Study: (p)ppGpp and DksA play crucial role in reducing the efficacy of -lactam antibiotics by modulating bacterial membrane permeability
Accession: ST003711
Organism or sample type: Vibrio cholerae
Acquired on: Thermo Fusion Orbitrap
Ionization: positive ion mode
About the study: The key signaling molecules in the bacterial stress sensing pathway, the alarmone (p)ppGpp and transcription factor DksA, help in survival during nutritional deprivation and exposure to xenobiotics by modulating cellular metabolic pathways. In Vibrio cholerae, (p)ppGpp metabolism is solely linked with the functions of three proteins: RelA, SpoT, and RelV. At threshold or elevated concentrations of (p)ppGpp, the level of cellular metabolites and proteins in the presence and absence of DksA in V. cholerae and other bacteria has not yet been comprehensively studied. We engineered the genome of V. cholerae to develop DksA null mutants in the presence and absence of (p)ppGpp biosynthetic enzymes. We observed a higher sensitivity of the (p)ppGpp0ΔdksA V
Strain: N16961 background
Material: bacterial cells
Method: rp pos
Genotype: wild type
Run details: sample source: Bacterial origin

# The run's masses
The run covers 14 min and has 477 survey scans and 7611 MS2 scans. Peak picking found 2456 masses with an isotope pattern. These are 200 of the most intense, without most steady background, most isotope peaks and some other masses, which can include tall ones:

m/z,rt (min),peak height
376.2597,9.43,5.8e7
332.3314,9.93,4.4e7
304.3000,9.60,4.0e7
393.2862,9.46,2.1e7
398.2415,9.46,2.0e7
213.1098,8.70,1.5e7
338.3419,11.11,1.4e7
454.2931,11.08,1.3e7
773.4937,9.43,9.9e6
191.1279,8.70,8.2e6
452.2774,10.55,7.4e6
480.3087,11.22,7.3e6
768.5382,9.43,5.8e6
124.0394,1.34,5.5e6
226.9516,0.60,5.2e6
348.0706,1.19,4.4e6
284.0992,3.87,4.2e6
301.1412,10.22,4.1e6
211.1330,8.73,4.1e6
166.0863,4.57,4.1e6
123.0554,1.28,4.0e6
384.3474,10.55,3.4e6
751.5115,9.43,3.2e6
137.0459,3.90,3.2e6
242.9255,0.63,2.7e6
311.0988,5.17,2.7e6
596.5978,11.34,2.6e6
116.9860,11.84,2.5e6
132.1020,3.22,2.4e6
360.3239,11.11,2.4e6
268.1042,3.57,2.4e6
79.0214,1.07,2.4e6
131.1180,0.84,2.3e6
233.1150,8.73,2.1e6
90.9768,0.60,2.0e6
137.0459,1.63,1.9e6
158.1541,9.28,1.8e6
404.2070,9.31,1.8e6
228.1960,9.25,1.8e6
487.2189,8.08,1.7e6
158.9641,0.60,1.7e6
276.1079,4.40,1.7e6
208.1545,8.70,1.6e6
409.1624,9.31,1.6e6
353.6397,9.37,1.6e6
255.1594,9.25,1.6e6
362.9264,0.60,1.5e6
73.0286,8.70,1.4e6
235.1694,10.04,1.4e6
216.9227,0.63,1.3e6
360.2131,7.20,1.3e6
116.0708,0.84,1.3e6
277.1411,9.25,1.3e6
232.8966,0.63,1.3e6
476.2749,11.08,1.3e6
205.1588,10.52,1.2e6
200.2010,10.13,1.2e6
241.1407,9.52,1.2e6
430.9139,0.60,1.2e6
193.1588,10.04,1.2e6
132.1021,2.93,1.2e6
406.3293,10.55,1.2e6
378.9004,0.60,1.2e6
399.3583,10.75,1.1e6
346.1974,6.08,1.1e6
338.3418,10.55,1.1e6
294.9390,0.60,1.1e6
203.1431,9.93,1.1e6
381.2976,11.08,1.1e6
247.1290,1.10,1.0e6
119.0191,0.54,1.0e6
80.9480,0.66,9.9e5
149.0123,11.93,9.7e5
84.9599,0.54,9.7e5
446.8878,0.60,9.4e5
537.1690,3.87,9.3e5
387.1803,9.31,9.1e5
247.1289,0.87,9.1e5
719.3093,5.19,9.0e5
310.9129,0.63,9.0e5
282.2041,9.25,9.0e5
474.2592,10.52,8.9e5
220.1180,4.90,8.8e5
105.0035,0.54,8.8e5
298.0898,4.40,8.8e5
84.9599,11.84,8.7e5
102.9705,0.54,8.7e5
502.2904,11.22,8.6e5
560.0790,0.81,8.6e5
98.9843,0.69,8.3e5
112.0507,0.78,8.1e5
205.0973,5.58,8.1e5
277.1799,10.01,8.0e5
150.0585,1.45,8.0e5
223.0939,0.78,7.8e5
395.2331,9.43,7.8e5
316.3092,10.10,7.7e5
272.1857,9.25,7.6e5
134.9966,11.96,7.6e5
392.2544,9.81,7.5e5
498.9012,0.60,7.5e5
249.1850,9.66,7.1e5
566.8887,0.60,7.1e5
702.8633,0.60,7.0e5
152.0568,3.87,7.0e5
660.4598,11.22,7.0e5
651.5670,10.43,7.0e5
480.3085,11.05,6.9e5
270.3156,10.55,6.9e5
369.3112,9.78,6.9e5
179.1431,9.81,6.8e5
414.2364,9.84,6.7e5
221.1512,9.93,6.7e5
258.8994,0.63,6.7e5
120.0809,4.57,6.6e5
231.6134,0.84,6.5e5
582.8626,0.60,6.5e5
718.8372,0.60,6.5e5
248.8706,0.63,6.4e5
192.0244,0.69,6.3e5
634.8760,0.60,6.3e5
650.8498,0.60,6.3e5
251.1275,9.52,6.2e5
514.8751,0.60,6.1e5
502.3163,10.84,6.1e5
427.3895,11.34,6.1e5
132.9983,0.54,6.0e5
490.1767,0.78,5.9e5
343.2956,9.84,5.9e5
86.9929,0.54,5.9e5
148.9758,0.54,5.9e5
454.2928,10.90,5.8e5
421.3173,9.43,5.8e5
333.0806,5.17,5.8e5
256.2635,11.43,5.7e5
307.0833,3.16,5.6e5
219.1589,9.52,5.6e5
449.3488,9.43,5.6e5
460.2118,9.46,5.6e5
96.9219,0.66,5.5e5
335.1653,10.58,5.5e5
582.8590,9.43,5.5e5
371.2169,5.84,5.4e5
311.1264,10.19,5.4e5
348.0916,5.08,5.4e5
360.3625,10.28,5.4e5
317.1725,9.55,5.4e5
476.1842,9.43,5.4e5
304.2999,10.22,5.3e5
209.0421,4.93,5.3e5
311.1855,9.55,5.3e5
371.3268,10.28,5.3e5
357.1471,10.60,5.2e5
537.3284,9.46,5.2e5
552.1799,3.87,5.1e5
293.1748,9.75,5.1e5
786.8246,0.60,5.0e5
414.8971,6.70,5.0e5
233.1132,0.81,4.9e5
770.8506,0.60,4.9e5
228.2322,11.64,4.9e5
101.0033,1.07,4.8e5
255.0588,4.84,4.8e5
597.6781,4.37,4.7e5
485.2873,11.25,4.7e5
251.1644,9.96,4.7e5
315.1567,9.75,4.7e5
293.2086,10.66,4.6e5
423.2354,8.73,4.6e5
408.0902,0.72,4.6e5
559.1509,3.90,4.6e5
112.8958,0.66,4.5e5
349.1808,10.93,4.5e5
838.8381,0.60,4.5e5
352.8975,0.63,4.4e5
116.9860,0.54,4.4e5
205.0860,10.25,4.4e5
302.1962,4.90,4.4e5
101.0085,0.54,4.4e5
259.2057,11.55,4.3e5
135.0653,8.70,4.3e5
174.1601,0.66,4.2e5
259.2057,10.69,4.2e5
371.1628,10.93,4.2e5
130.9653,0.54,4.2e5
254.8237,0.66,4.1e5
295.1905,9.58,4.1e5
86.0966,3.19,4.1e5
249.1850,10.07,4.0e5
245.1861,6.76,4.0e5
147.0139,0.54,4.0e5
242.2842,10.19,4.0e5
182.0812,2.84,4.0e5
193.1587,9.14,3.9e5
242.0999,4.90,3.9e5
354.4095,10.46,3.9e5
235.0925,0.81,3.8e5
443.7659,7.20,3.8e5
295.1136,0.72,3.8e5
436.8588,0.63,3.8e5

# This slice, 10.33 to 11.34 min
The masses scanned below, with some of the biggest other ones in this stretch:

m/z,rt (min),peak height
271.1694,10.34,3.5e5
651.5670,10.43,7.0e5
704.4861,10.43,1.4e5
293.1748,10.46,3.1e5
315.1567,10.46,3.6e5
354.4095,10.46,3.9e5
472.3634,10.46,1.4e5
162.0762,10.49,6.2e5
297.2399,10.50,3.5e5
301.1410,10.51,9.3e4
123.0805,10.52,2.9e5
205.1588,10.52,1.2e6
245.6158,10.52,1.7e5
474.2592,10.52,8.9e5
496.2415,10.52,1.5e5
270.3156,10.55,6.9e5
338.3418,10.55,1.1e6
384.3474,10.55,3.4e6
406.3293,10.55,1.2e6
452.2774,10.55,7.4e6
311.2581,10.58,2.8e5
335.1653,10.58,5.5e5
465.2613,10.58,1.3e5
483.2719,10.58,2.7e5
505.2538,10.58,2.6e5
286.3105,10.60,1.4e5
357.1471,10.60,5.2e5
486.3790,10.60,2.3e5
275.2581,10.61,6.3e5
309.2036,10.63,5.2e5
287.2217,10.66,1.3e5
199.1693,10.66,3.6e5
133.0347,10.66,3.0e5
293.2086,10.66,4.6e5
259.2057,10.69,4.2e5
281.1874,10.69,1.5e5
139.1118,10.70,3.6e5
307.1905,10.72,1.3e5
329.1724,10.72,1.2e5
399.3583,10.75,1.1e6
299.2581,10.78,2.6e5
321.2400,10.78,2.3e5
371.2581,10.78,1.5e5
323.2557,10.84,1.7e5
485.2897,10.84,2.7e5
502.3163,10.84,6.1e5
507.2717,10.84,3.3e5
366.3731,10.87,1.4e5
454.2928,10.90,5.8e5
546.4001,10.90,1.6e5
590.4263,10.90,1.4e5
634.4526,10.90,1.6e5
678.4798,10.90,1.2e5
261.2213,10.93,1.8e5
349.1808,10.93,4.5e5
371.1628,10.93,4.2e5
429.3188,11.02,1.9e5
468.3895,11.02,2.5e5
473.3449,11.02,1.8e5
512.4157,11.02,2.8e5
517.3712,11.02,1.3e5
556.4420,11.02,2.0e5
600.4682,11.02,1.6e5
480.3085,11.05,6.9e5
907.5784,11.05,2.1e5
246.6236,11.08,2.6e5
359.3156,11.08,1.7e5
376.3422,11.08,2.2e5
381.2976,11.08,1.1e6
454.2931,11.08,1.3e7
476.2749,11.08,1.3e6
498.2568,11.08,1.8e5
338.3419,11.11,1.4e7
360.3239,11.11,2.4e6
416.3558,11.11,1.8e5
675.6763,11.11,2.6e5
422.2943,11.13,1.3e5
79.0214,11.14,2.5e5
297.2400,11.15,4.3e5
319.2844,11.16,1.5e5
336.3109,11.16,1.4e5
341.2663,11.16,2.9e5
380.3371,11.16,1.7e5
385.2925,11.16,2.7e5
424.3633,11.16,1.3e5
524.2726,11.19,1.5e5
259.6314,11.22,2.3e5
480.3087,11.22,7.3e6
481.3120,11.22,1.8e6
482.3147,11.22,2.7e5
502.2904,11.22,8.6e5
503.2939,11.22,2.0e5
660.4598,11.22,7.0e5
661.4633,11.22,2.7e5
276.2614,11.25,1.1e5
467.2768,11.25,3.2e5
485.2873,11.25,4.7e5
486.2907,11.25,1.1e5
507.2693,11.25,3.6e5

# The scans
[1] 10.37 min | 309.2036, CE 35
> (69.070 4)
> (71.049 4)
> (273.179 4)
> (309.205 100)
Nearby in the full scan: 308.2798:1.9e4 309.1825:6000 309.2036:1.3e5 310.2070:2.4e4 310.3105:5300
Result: Tentatively 2,2,4-Trimethyl-1,3-pentadienol diisobutyrate, CC(C)C(=O)OCC(C)(C)C(OC(=O)C(C)C)C(C)C (C16H30O4, [M+Na]+).
Peaks:
  309.205 C16H30NaO4+ precursor
  71.049 C4H7O+
  69.070 C5H9+
Structure candidates for C16H30O4 [M+Na]+, most likely first:
  2,2,4-Trimethyl-1,3-pentadienol diisobutyrate, CC(C)C(=O)OCC(C)(C)C(OC(=O)C(C)C)C(C)C: 0.68
  none of these: 0.32

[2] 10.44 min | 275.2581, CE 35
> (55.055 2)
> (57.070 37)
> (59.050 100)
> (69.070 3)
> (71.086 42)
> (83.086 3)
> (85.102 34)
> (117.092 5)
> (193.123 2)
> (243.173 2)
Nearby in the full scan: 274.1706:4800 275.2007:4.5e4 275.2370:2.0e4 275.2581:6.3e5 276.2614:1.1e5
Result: Ion C16H35O3+, likely [M+H]+ of C16H34O3; structure open.
Peaks:
  117.092 C6H13O2+
  85.102 C6H13+
  71.086 C5H11+
  59.050 C3H7O+
  57.070 C4H9+
Structure candidates for C16H34O3 [M+H]+, most likely first:
  1-(1-decoxypropan-2-yloxy)propan-2-ol, CCCCCCCCCCOCC(C)OCC(C)O: 0.11
  CC(C)CCCC(C)CCOCC(C)OCC(C)O (in silico): 0.08
  none of these: 0.81

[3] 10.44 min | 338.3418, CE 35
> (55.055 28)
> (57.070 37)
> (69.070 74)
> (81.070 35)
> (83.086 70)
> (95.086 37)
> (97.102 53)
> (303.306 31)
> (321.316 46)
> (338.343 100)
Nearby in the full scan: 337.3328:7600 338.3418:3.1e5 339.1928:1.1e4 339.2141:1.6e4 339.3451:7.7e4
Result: C22H43NO, seen as [M+H]+: FA 22:1 amide.
Peaks:
  338.343 C22H44NO+ precursor
  321.316 C22H41O+ (NH3 lost)
  303.306 C22H39+ (H2O + NH3 lost)
  97.102 C7H13+
  95.086 C7H11+
  83.086 C6H11+
  81.070 C6H9+
  69.070 C5H9+
  57.070 C4H9+
  55.055 C4H7+

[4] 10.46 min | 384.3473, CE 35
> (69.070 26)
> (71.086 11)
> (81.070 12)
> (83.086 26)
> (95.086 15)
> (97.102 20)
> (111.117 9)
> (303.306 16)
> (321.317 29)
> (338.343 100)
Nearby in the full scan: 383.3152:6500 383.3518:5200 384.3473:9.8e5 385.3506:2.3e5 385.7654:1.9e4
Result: Ion C23H46NO3+, likely [M+H]+ of C23H45NO3; structure open.
Peaks:
  338.343 C22H44NO+ (CH2O2 lost)
  321.317 C22H41O+ (CH5NO2 lost)
  303.306 C22H39+
  111.117 C8H15+
  97.102 C7H13+
  95.086 C7H11+
  83.086 C6H11+
  81.070 C6H9+
  71.086 C5H11+
  69.070 C5H9+

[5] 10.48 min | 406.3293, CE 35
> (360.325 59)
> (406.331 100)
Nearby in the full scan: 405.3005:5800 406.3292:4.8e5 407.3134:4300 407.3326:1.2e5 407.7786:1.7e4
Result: Elutes with scan 4, and the two masses fit one molecule, C23H45NO3, as [M+H]+ there and [M+Na]+ here. The ion is then C23H45NNaO3+.
Peaks:
  406.331 C23H45NNaO3+ precursor
  360.325 C22H43NNaO+ (CH2O2 lost)
Structure candidates for C23H45NO3 [M+Na]+, most likely first:
  Serinolamide A, CCCCCCCCCCCCCC=CCCC(=O)N(C)C(CO)COC: 0.12
  11-(dodecanoylamino)undecanoic acid, CCCCCCCCCCCC(=O)NCCCCCCCCCCC(=O)O: 0.04
  none of these: 0.84

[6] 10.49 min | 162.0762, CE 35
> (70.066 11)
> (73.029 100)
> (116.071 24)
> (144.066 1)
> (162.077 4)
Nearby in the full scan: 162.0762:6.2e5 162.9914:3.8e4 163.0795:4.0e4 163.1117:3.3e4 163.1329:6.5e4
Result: Ion formula C6H12NO4+; adduct and structure open.
Peaks:
  162.077 C6H12NO4+ precursor
  116.071 C5H10NO2+ (CH2O2 lost)
  73.029 C3H5O2+ (C3H7NO2 lost)
  70.066 C4H8N+ (C2H4O4 lost)

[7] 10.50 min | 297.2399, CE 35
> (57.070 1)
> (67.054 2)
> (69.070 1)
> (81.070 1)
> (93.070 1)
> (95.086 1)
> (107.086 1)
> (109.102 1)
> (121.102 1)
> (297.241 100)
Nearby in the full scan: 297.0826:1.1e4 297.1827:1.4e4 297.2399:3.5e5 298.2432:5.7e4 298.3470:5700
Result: Ion C16H34NaO3+, likely [M+Na]+ of C16H34O3; structure open. This ion alone may not settle the call.
Peaks:
  297.241 C16H34NaO3+ precursor
  121.102 C9H13+
  109.102 C8H13+
  107.086 C8H11+
  95.086 C7H11+
  93.070 C7H9+
  81.070 C6H9+
  69.070 C5H9+
  67.054 C5H7+
  57.070 C4H9+

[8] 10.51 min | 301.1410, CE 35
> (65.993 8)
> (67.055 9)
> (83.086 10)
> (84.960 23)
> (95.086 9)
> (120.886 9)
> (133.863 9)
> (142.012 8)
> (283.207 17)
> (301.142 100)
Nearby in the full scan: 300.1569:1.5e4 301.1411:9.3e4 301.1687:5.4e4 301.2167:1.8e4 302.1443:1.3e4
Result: Tentative composition C16H22NaO4+. This scan alone may not settle the call.

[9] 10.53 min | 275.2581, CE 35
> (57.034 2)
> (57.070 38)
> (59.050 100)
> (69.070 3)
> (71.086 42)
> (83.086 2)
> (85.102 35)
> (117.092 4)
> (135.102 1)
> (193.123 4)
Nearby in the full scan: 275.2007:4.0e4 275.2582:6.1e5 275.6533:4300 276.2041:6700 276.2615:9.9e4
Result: Ion C16H35O3+, likely [M+H]+ of C16H34O3; structure open.
Peaks:
  85.102 C6H13+
  71.086 C5H11+
  59.050 C3H7O+
  57.070 C4H9+
Structure candidates for C16H34O3 [M+H]+, most likely first:
  1-(1-decoxypropan-2-yloxy)propan-2-ol, CCCCCCCCCCOCC(C)OCC(C)O: 0.11
  CC(C)CCCC(C)CCOCC(C)OCC(C)O (in silico): 0.08
  none of these: 0.81

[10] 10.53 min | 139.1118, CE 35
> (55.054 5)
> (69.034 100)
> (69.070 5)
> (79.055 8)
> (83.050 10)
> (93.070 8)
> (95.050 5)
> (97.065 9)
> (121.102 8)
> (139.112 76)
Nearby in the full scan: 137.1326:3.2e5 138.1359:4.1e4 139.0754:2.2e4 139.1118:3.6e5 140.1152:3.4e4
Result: Isophorone, C9H14O, [M+H]+, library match (level 2). SMILES CC1=CC(=O)CC(C)(C)C1 No standard was run, so an isomer is possible.
Peaks:
  139.112 C9H15O+ precursor
  121.102 C9H13+ (H2O lost)
  97.065 C6H9O+ (C3H6 lost)
  95.050 C6H7O+ (C3H8 lost)
  93.070 C7H9+ (C2H6O lost)
  83.050 C5H7O+ (C4H8 lost)
  79.055 C6H7+ (C3H8O lost)
  69.034 C4H5O+ (C5H10 lost)
  55.054 C4H7+ (C5H8O lost)

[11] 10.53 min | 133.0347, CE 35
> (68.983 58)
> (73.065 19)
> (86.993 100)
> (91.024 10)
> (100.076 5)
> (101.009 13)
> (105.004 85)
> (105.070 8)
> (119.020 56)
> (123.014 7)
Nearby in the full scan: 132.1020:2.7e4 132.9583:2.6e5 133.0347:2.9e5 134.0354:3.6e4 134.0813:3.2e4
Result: Likely magnesium adduct ion: MgC3H9O4+.

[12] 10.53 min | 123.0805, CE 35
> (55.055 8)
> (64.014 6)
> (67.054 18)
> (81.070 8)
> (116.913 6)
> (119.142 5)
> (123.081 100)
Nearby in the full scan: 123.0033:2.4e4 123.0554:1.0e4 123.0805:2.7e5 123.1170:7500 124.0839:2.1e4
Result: Ion formula C8H11O+; adduct and structure open.
Peaks:
  123.081 C8H11O+ precursor
  81.070 C6H9+ (C2H2O lost)
  67.054 C5H7+ (C3H4O lost)
  55.055 C4H7+ (C4H4O lost)
Structure candidates for C8H10O [M+H]+, most likely first:
  tetracyclo[5.1.0.01,3.04,6]octan-5-ol, OC1C2C1C1CC13CC23: 0.09
  1,2,3,5-tetrahydropentalen-2-ol, OC1CC2=CCC=C2C1: 0.03
  none of these: 0.88

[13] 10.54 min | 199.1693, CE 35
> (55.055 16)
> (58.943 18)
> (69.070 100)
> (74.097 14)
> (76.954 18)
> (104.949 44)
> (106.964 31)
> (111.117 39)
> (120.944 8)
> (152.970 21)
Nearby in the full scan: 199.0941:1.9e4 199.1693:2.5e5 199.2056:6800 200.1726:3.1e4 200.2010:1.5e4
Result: Ion formula C12H23O2+; adduct and structure open.
Peaks:
  111.117 C8H15+ (C4H8O2 lost)
  69.070 C5H9+
  55.055 C4H7+

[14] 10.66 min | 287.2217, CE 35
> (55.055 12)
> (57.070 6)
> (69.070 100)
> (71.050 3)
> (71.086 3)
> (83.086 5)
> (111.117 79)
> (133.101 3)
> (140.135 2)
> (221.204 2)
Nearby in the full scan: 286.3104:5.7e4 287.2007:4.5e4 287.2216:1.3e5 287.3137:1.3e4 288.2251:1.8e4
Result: 2,2,4-Trimethyl-1,3-pentadienol diisobutyrate, C16H30O4, [M+H]+, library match (level 2). SMILES CC(C)C(=O)OCC(C)(C)C(OC(=O)C(C)C)C(C)C A positional isomer or stereoisomer could give the same spectrum.
Peaks:
  111.117 C8H15+
  83.086 C6H11+
  71.050 C4H7O+ (piece *C(=O)C(C)C)
  69.070 C5H9+
  55.055 C4H7+

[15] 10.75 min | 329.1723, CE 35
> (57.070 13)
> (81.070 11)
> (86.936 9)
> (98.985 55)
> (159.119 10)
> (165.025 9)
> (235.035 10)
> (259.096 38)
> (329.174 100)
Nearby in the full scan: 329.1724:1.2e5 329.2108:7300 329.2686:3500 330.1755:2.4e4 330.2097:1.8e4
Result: Ion C18H26NaO4+, likely [M+Na]+ of C18H26O4; structure open.
Peaks:
  329.174 C18H26NaO4+ precursor
  259.096 C13H16NaO4+ (C5H10 lost)
  81.070 C6H9+
  57.070 C4H9+
Structure candidates for C18H26O4 [M+Na]+, most likely first:
  Dipentyl phthalate, CCCCCOC(=O)c1ccccc1C(=O)OCCCCC: 0.48
  none of these: 0.52

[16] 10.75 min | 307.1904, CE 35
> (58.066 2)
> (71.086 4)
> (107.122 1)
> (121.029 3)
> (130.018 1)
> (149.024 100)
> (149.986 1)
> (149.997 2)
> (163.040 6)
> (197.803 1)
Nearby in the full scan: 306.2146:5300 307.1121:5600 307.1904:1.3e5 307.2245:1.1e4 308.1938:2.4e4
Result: Comes out with scan 15, and together they fit one molecule, C18H26O4, as [M+Na]+ there and [M+H]+ here. That would make the ion C18H27O4+.
Peaks:
  163.040 C9H7O3+
  149.024 C8H5O3+

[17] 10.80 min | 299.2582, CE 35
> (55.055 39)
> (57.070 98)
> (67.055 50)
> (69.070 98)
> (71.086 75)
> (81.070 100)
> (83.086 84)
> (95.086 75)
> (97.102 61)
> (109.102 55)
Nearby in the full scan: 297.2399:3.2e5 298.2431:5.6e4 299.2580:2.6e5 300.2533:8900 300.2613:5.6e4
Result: Ion formula C18H35O3+; adduct and structure open.
Peaks:
  109.102 C8H13+
  97.102 C7H13+
  95.086 C7H11+
  83.086 C6H11+
  81.070 C6H9+
  71.086 C5H11+
  69.070 C5H9+
  67.055 C5H7+
  57.070 C4H9+
  55.055 C4H7+

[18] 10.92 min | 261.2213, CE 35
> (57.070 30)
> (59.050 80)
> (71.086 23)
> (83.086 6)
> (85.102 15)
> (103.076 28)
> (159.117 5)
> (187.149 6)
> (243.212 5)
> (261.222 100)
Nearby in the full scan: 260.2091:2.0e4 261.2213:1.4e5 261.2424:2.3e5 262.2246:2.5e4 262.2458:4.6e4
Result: Ion formula C18H29O+; adduct and structure open.
Peaks:
  261.222 C18H29O+ precursor
  243.212 C18H27+ (H2O lost)
  187.149 C14H19+ (C4H10O lost)
  159.117 C12H15+
  85.102 C6H13+
  83.086 C6H11+
  71.086 C5H11+
  59.050 C3H7O+
  57.070 C4H9+

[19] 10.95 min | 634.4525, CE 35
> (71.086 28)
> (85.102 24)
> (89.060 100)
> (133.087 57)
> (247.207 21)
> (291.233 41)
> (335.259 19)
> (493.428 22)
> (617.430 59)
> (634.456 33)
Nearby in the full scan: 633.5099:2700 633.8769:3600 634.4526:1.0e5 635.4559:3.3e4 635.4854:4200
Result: Ion formula C33H64NO10+; adduct and structure open.
Peaks:
  634.456 C33H64NO10+ precursor
  617.430 C33H61O10+ (NH3 lost)
  493.428 C31H57O4+
  335.259 C21H35O3+
  291.233 C19H31O2+
  247.207 C17H27O+
  133.087 C6H13O3+
  89.060 C4H9O2+
  85.102 C6H13+
  71.086 C5H11+

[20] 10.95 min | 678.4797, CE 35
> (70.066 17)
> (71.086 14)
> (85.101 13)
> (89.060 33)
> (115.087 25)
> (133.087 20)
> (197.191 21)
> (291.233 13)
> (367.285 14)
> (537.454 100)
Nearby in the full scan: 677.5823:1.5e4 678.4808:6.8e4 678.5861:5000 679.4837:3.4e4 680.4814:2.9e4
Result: [M+NH4]+ of C35H64O11; a weak lead is CCCCCCCCCc1ccc(OCCOCCOCCOCCOCCOCCOCCOCCOCCOCCO)cc1 or something close to it.
Peaks:
  537.454 C33H61O5+
  367.285 C22H39O4+
  291.233 C19H31O2+
  197.191 C13H25O+
  133.087 C6H13O3+
  89.060 C4H9O2+
  85.101 C6H13+
  71.086 C5H11+
Structure candidates for C35H64O11 [M+NH4]+, most likely first:
  CCCCCCCCCc1ccc(OCCOCCOCCOCCOCCOCCOCCOCCOCCOCCO)cc1: 0.40
  CC(C)CCCCCCc1ccc(OCCOCCOCCOCCOCCOCCOCCOCCOCCOCCO)cc1: 0.06
  CCCCCCCCCc1ccccc1OCCOCCOCCOCCOCCOCCOCCOCCOCCOCCO: 0.04
  none of these: 0.50

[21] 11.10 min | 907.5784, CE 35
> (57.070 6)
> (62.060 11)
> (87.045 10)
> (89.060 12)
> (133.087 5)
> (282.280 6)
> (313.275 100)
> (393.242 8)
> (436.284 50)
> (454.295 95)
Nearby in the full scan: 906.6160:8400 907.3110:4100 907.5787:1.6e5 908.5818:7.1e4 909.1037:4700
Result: Ion formula C42H89N2O14P2+; adduct and structure open.
Peaks:
  454.295 C21H45NO7P+
  436.284 C21H43NO6P+
  313.275 C19H37O3+
  282.280 C18H36NO+
  133.087 C6H13O3+
  89.060 C4H9O2+
  87.045 C4H7O2+
  62.060 C2H8NO+
  57.070 C4H9+

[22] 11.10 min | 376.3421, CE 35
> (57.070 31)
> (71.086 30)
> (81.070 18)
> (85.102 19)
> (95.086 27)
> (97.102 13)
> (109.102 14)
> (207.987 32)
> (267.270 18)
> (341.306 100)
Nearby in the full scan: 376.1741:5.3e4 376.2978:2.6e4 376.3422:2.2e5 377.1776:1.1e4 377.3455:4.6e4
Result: A weak lead: MG 18:0, C21H42O4, [M+NH4]+.
Peaks:
  341.306 C21H41O3+ (H2O + NH3 lost)
  267.270 C18H35O+
  109.102 C8H13+
  97.102 C7H13+
  95.086 C7H11+
  85.102 C6H13+
  81.070 C6H9+
  71.086 C5H11+
  57.070 C4H9+

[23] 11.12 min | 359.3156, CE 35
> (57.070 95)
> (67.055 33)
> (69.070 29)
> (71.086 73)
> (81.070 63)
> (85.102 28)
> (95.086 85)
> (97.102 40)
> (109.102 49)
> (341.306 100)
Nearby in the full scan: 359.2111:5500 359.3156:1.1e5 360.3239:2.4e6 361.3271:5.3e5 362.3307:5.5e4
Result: Elutes with scan 22, and together they fit one molecule, C21H42O4, as [M+NH4]+ there and [M+H]+ here. Tentative: MG 18:0 (C21H42O4, [M+H]+). The spectrum gives chain length, not branching or attachment site.
Peaks:
  341.306 C21H41O3+ (H2O lost)
  109.102 C8H13+
  97.102 C7H13+
  95.086 C7H11+
  85.102 C6H13+
  81.070 C6H9+
  71.086 C5H11+
  69.070 C5H9+
  67.055 C5H7+
  57.070 C4H9+

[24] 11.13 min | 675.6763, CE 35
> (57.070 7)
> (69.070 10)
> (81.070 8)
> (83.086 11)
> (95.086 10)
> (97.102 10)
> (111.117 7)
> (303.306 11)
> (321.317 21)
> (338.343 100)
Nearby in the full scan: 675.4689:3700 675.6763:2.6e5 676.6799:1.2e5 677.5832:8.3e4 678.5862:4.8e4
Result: Ion formula C44H87N2O2+; adduct and structure open. Likely class: Fatty Acyls.
Peaks:
  338.343 C22H44NO+
  321.317 C22H41O+
  303.306 C22H39+
  111.117 C8H15+
  97.102 C7H13+
  95.086 C7H11+
  83.086 C6H11+
  81.070 C6H9+
  69.070 C5H9+
  57.070 C4H9+

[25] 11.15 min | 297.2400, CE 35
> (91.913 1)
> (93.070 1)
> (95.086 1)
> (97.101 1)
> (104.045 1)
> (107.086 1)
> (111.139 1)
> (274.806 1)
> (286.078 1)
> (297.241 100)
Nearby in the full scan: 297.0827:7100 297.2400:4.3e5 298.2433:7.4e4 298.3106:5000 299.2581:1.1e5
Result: Ion formula C16H34NaO3+; adduct and structure open. This ion alone may not settle the call.

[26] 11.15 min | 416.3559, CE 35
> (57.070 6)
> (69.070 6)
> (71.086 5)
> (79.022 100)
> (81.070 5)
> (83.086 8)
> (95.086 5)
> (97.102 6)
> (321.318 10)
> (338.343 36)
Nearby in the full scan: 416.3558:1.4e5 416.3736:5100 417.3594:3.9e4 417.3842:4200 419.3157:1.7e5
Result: Small ions: 97.102 C7H13+, 83.086 C6H11+, 71.086 C5H11+, 69.070 C5H9+, 57.070 C4H9+. Candidate ion formulas, none certain: C24H50NO2S+ 0.38.

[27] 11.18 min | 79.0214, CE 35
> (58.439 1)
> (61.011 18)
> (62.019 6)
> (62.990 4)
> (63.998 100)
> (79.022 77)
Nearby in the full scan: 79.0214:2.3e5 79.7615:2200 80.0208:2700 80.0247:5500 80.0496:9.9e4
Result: Best structure, with high confidence: Dimethyl sulfoxide, C[S+](C)[O-] (C2H6OS, [M+H]+).
Peaks:
  79.022 C2H7OS+ precursor
  61.011 C2H5S+ (H2O lost)
Structure candidates for C2H6OS [M+H]+, most likely first:
  Dimethyl sulfoxide, C[S+](C)[O-]: 0.90
  none of these: 0.10

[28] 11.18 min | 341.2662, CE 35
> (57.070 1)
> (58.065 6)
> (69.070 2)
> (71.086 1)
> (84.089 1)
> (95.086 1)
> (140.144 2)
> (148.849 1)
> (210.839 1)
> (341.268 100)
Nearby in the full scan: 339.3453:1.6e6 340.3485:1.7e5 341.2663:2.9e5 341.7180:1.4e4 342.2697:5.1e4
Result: Small ions: 140.144 C9H18N+, 95.086 C7H11+, 71.086 C5H11+, 69.070 C5H9+, 58.065 C3H8N+, 57.070 C4H9+.

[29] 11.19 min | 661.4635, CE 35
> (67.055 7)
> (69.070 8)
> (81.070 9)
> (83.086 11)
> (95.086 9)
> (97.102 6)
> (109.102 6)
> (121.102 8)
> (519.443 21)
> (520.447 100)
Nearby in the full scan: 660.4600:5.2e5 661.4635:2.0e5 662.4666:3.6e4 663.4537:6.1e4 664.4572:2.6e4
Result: Ion formula C35H67NO8P+; adduct and structure open. The selected precursor is its M+1 isotope peak.

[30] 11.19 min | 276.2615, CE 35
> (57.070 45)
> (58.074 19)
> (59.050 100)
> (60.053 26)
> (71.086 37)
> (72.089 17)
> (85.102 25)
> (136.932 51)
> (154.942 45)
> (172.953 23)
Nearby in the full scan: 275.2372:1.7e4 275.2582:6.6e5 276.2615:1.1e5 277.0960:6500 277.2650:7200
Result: Ion formula C16H35O3+; adduct and structure open. The selected precursor is its M+1 isotope peak.

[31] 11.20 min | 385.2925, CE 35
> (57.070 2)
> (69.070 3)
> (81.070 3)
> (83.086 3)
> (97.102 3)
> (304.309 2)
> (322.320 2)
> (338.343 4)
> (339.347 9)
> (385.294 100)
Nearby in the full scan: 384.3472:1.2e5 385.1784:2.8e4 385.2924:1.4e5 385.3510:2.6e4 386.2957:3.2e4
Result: Ion formula C20H42NaO5+; adduct and structure open. This ion alone may not settle the call.

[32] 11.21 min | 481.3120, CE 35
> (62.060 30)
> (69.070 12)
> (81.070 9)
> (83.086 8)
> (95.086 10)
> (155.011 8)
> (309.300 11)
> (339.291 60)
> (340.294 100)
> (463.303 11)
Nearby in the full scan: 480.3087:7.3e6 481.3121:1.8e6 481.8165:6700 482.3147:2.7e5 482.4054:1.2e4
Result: Ion formula C23H47NO7P+; adduct and structure open. The selected precursor is its M+1 isotope peak.

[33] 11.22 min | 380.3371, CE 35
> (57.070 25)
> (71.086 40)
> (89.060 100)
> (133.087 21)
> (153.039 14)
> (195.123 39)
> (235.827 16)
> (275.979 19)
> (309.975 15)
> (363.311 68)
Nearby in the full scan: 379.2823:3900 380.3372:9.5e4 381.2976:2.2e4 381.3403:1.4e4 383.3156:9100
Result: Likely 3,6,9,12-Tetraoxatetracosan-1-ol, CCCCCCCCCCCCOCCOCCOCCOCCO or a close isomer (C20H42O5, [M+NH4]+).
Peaks:
  363.311 C20H43O5+ (NH3 lost)
  195.123 C8H19O5+
  71.086 C5H11+
  57.070 C4H9+

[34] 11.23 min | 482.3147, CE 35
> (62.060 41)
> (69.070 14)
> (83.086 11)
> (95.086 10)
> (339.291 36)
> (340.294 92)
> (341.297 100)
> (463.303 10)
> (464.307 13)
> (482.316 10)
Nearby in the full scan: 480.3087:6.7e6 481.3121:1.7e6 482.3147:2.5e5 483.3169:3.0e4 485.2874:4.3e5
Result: Tentative composition C23H47NO7P+. The selected precursor is its M+2 isotope peak.

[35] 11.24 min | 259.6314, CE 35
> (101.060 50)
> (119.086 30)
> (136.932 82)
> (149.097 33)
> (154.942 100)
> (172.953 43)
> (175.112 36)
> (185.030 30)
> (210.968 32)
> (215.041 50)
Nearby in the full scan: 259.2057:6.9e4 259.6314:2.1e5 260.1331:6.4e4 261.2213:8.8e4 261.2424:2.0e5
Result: Likely multiply charged ion. This ion alone may not settle the call.

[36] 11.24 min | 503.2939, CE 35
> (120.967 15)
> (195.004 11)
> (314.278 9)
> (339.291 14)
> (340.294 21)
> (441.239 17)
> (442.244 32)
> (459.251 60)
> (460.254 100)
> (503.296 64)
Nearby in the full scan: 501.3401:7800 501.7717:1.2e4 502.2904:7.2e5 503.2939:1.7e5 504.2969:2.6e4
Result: Ion formula C23H46NNaO7P+; adduct and structure open. The selected precursor is its M+1 isotope peak.

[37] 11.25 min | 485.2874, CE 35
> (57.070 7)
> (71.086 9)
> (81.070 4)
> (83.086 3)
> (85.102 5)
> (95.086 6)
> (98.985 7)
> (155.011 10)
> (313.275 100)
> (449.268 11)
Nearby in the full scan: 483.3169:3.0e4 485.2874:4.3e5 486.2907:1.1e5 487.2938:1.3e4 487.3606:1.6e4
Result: [M+H]+ of C22H45O9P. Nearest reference: LPG 16:0; the fit is partial.
Peaks:
  449.268 C22H42O7P+ (2 H2O lost)
  313.275 C19H37O3+
  155.011 C3H8O5P+

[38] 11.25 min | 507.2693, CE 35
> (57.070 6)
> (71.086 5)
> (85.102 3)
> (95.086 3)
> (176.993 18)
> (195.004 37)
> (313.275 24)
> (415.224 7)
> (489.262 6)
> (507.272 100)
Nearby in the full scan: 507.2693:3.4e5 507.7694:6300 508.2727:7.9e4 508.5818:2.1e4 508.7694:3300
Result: Comes out with scan 37, and the two masses fit one molecule, C22H45O9P, as [M+H]+ there and [M+Na]+ here. Lipid LPG 16:0 (C22H45O9P, [M+Na]+); chains and positions are not fixed.
Peaks:
  507.272 C22H45NaO9P+ precursor
  489.262 C22H43NaO8P+ (H2O lost)
  415.224 C19H37NaO6P+ (C3H8O3 lost)
  313.275 C19H37O3+
  195.004 C3H9NaO6P+
  176.993 C3H7NaO5P+
  95.086 C7H11+
  85.102 C6H13+
  71.086 C5H11+
  57.070 C4H9+

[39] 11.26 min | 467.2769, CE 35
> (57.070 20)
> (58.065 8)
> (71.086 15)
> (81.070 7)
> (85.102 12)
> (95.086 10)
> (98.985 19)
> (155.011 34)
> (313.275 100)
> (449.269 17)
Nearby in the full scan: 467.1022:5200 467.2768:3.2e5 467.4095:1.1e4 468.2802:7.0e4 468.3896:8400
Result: Appears at about the same time as scan 37, and together they fit one molecule, C22H45O9P, as [M+H]+ there and [M+H-H2O]+ here. The ion is then C22H44O8P+.
Peaks:
  449.269 C22H42O7P+ (H2O lost)
  313.275 C19H37O3+
  155.011 C3H8O5P+
  98.985 H4O4P+
  95.086 C7H11+
  85.102 C6H13+
  81.070 C6H9+
  71.086 C5H11+
  57.070 C4H9+

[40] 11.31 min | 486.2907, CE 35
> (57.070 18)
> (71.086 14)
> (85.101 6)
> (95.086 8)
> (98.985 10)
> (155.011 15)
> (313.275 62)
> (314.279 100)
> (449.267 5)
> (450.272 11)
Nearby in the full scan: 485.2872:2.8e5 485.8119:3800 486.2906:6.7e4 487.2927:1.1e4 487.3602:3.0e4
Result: Ion formula C22H46O9P+; adduct and structure open. The selected precursor is its M+1 isotope peak.

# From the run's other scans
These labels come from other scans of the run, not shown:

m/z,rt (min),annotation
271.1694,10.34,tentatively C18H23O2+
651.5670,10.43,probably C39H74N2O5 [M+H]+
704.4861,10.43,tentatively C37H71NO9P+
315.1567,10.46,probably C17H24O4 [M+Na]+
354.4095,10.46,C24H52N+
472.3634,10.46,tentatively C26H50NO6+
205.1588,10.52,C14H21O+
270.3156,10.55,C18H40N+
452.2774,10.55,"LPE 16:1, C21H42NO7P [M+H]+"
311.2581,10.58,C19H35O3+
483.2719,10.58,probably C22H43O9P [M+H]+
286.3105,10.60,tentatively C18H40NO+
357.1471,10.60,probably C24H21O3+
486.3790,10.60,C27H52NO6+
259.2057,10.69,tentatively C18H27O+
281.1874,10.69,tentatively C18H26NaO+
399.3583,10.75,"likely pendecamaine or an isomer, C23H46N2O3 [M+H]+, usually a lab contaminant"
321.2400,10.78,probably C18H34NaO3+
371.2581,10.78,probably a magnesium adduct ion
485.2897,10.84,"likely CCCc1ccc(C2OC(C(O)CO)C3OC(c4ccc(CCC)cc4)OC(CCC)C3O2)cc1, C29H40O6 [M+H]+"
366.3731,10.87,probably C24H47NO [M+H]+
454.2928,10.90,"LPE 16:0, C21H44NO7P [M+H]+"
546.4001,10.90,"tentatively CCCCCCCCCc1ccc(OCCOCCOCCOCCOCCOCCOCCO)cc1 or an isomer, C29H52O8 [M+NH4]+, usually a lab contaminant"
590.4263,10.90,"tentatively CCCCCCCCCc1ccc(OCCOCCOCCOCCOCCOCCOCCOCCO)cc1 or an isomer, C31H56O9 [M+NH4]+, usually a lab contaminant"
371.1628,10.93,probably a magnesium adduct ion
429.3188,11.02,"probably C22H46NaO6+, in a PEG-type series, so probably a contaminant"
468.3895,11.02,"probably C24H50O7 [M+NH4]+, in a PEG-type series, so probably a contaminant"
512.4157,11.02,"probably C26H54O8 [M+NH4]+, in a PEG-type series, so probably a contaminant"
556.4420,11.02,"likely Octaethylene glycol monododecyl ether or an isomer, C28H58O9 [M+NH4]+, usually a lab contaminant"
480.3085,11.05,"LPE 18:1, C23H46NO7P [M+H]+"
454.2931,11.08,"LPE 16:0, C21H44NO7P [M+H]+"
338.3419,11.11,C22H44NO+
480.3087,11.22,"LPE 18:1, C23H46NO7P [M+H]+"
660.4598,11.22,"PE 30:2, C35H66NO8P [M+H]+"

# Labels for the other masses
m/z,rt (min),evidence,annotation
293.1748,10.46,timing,probably [M+H]+ of the molecule that gives 315.1567 (C17H24O4)
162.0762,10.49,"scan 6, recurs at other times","C6H12NO4+ (perhaps background, or a peak's tail)"
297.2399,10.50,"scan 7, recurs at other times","probably C16H34O3 [M+Na]+ (perhaps background, or a peak's tail)"
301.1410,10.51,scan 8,tentatively C16H22NaO4+
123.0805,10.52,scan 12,C8H11O+
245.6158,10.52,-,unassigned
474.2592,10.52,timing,probably [M+Na]+ of the molecule that gives 452.2774 (LPE 16:1)
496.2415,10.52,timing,probably [M+2Na-H]+ of the molecule that gives 452.2774 (LPE 16:1)
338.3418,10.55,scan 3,"putatively FA 22:1 amide, C22H43NO [M+H]+, usually a lab contaminant"
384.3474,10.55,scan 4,probably C23H45NO3 [M+H]+
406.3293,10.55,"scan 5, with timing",probably [M+Na]+ of the molecule that gives 384.3474 (C23H45NO3)
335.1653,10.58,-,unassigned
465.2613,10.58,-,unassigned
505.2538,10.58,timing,probably [M+Na]+ of the molecule that gives 483.2719 (C22H43O9P)
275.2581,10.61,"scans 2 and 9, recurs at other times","probably C16H34O3 [M+H]+ (perhaps background, or a peak's tail)"
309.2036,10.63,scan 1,"tentatively 2,2,4-Trimethyl-1,3-pentadienol diisobutyrate, C16H30O4 [M+Na]+, usually a lab contaminant"
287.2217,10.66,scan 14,"putatively 2,2,4-Trimethyl-1,3-pentadienol diisobutyrate, C16H30O4 [M+H]+, usually a lab contaminant"
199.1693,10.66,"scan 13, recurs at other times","C12H23O2+ (perhaps background, or a peak's tail)"
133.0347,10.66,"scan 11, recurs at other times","probably a magnesium adduct ion (perhaps background, or a peak's tail)"
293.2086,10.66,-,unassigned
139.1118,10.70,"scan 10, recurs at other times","putatively Isophorone, C9H14O [M+H]+ (perhaps background, or a peak's tail)"
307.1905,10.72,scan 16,probably C18H26O4 [M+H]+
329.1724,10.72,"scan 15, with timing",probably [M+Na]+ of the molecule that gives 307.1905 (C18H26O4)
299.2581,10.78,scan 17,C18H35O3+
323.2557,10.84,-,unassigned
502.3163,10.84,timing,probably [M+NH4]+ of the molecule that gives 485.2897 (C29H40O6)
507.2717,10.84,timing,probably [M+Na]+ of the molecule that gives 485.2897 (C29H40O6)
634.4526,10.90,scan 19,"C33H64NO10+, in a PEG-type series, so probably a contaminant"
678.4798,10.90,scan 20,"tentatively CCCCCCCCCc1ccc(OCCOCCOCCOCCOCCOCCOCCOCCOCCOCCO)cc1 or an isomer, C35H64O11 [M+NH4]+, usually a lab contaminant"
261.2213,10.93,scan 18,C18H29O+
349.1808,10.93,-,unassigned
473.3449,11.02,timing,"probably [M+Na]+ of the molecule that gives 468.3895 (C24H50O7), in a PEG-type series, so probably a contaminant"
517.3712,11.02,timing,"probably [M+Na]+ of the molecule that gives 512.4157 (C26H54O8), in a PEG-type series, so probably a contaminant"
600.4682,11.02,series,"probably a PEG-type polymer or detergent, one of a series with steps of C2H4O"
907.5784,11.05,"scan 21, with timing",probably [2M+H]+ of the molecule that gives 454.2931 (LPE 16:0)
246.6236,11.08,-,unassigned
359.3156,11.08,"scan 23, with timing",probably [M+H]+ of the molecule that gives 376.3422 (tentatively MG 18:0)
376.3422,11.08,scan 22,"tentatively MG 18:0, C21H42O4 [M+NH4]+"
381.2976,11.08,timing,probably [M+Na]+ of the molecule that gives 376.3422 (tentatively MG 18:0)
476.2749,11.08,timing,probably [M+Na]+ of the molecule that gives 454.2931 (LPE 16:0)
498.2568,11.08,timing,probably [M+2Na-H]+ of the molecule that gives 454.2931 (LPE 16:0)
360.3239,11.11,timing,probably [M+Na]+ of the molecule that gives 338.3419 (C22H43NO)
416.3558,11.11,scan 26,unassigned
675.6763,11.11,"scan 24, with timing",probably [2M+H]+ of the molecule that gives 338.3419 (C22H43NO)
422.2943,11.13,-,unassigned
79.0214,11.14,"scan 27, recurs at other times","Dimethyl sulfoxide, C2H6OS [M+H]+, usually a lab contaminant (perhaps background, or a peak's tail)"
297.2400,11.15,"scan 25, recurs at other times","probably C16H34NaO3+ (perhaps background, or a peak's tail)"
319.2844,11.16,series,"probably a PEG-type polymer or detergent, one of a series with steps of C2H4O"
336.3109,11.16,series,"probably a PEG-type polymer or detergent, one of a series with steps of C2H4O"
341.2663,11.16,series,"probably a PEG-type polymer or detergent, one of a series with steps of C2H4O"
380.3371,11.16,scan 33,"likely 3,6,9,12-Tetraoxatetracosan-1-ol or an isomer, C20H42O5 [M+NH4]+, usually a lab contaminant"
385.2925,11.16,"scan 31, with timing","probably [M+Na]+ of the molecule that gives 380.3371 (likely 3,6,9,12-Tetraoxatetracosan-1-ol or an isomer), usually a lab contaminant"
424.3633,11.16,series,"probably a PEG-type polymer or detergent, one of a series with steps of C2H4O"
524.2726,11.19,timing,probably [M+2Na-H]+ of the molecule that gives 480.3087 (LPE 18:1)
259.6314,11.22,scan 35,probably a multiply charged ion
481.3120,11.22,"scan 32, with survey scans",probably an isotope peak of 480.3087
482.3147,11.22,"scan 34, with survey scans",probably an isotope peak of 480.3087
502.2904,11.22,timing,probably [M+Na]+ of the molecule that gives 480.3087 (LPE 18:1)
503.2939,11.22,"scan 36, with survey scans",probably an isotope peak of 502.2904
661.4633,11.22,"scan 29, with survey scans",probably an isotope peak of 660.4598
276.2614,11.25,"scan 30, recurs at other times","perhaps an isotope peak of C16H35O3+ (perhaps background, or a peak's tail)"
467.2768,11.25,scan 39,tentatively C22H44O8P+
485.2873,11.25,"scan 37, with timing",probably [M+H]+ of the molecule that gives 507.2693 (LPG 16:0)
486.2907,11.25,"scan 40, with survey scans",probably an isotope peak of 485.2873
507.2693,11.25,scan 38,"LPG 16:0, C22H45O9P [M+Na]+"

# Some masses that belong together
- At 10.46 min, 2 masses probably come from one molecule, C17H24O4: 315.1567 [M+Na]+ and 293.1748 [M+H]+.
- At 10.55 min, 3 masses probably come from one molecule, LPE 16:1 (C21H42NO7P): 452.2774 [M+H]+, 474.2592 [M+Na]+ and 496.2415 [M+2Na-H]+.
- At 10.55 min, 2 masses probably come from one molecule, C23H45NO3: 384.3474 [M+H]+ and 406.3293 [M+Na]+.
- At 10.58 min, 2 masses probably come from one molecule, C22H43O9P: 483.2719 [M+H]+ and 505.2538 [M+Na]+.
- At 10.72 min, 2 masses probably come from one molecule, C18H26O4: 307.1905 [M+H]+ and 329.1724 [M+Na]+.
- At 10.84 min, 3 masses probably come from one molecule, likely CCCc1ccc(C2OC(C(O)CO)C3OC(c4ccc(CCC)cc4)OC(CCC)C3O2)cc1 (C29H40O6): 485.2897 [M+H]+, 507.2717 [M+Na]+ and 502.3163 [M+NH4]+.
- At 11.02 min, 2 masses probably come from one molecule, C26H54O8, in a PEG-type series, so probably a contaminant: 512.4157 [M+NH4]+ and 517.3712 [M+Na]+.
- At 11.02 min, 2 masses probably come from one molecule, C24H50O7, in a PEG-type series, so probably a contaminant: 468.3895 [M+NH4]+ and 473.3449 [M+Na]+.
- At 11.08 min, 4 masses probably come from one molecule, LPE 16:0 (C21H44NO7P): 454.2931 [M+H]+, 476.2749 [M+Na]+, 498.2568 [M+2Na-H]+ and 907.5784 [2M+H]+.
- At 11.08 min, 3 masses probably come from one molecule, tentatively MG 18:0 (C21H42O4): 376.3422 [M+NH4]+, 359.3156 [M+H]+ and 381.2976 [M+Na]+.
- At 11.11 min, 3 masses probably come from one molecule, C22H43NO: 338.3419 [M+H]+, 360.3239 [M+Na]+ and 675.6763 [2M+H]+.
- At 11.16 min, 2 masses probably come from one molecule, likely 3,6,9,12-Tetraoxatetracosan-1-ol or an isomer (C20H42O5), usually a lab contaminant: 380.3371 [M+NH4]+ and 385.2925 [M+Na]+.
- At 11.22 min, 3 masses probably come from one molecule, LPE 18:1 (C23H46NO7P): 480.3087 [M+H]+, 502.2904 [M+Na]+ and 524.2726 [M+2Na-H]+.
- At 11.25 min, 2 masses probably come from one molecule, LPG 16:0 (C22H45O9P): 507.2693 [M+Na]+ and 485.2873 [M+H]+.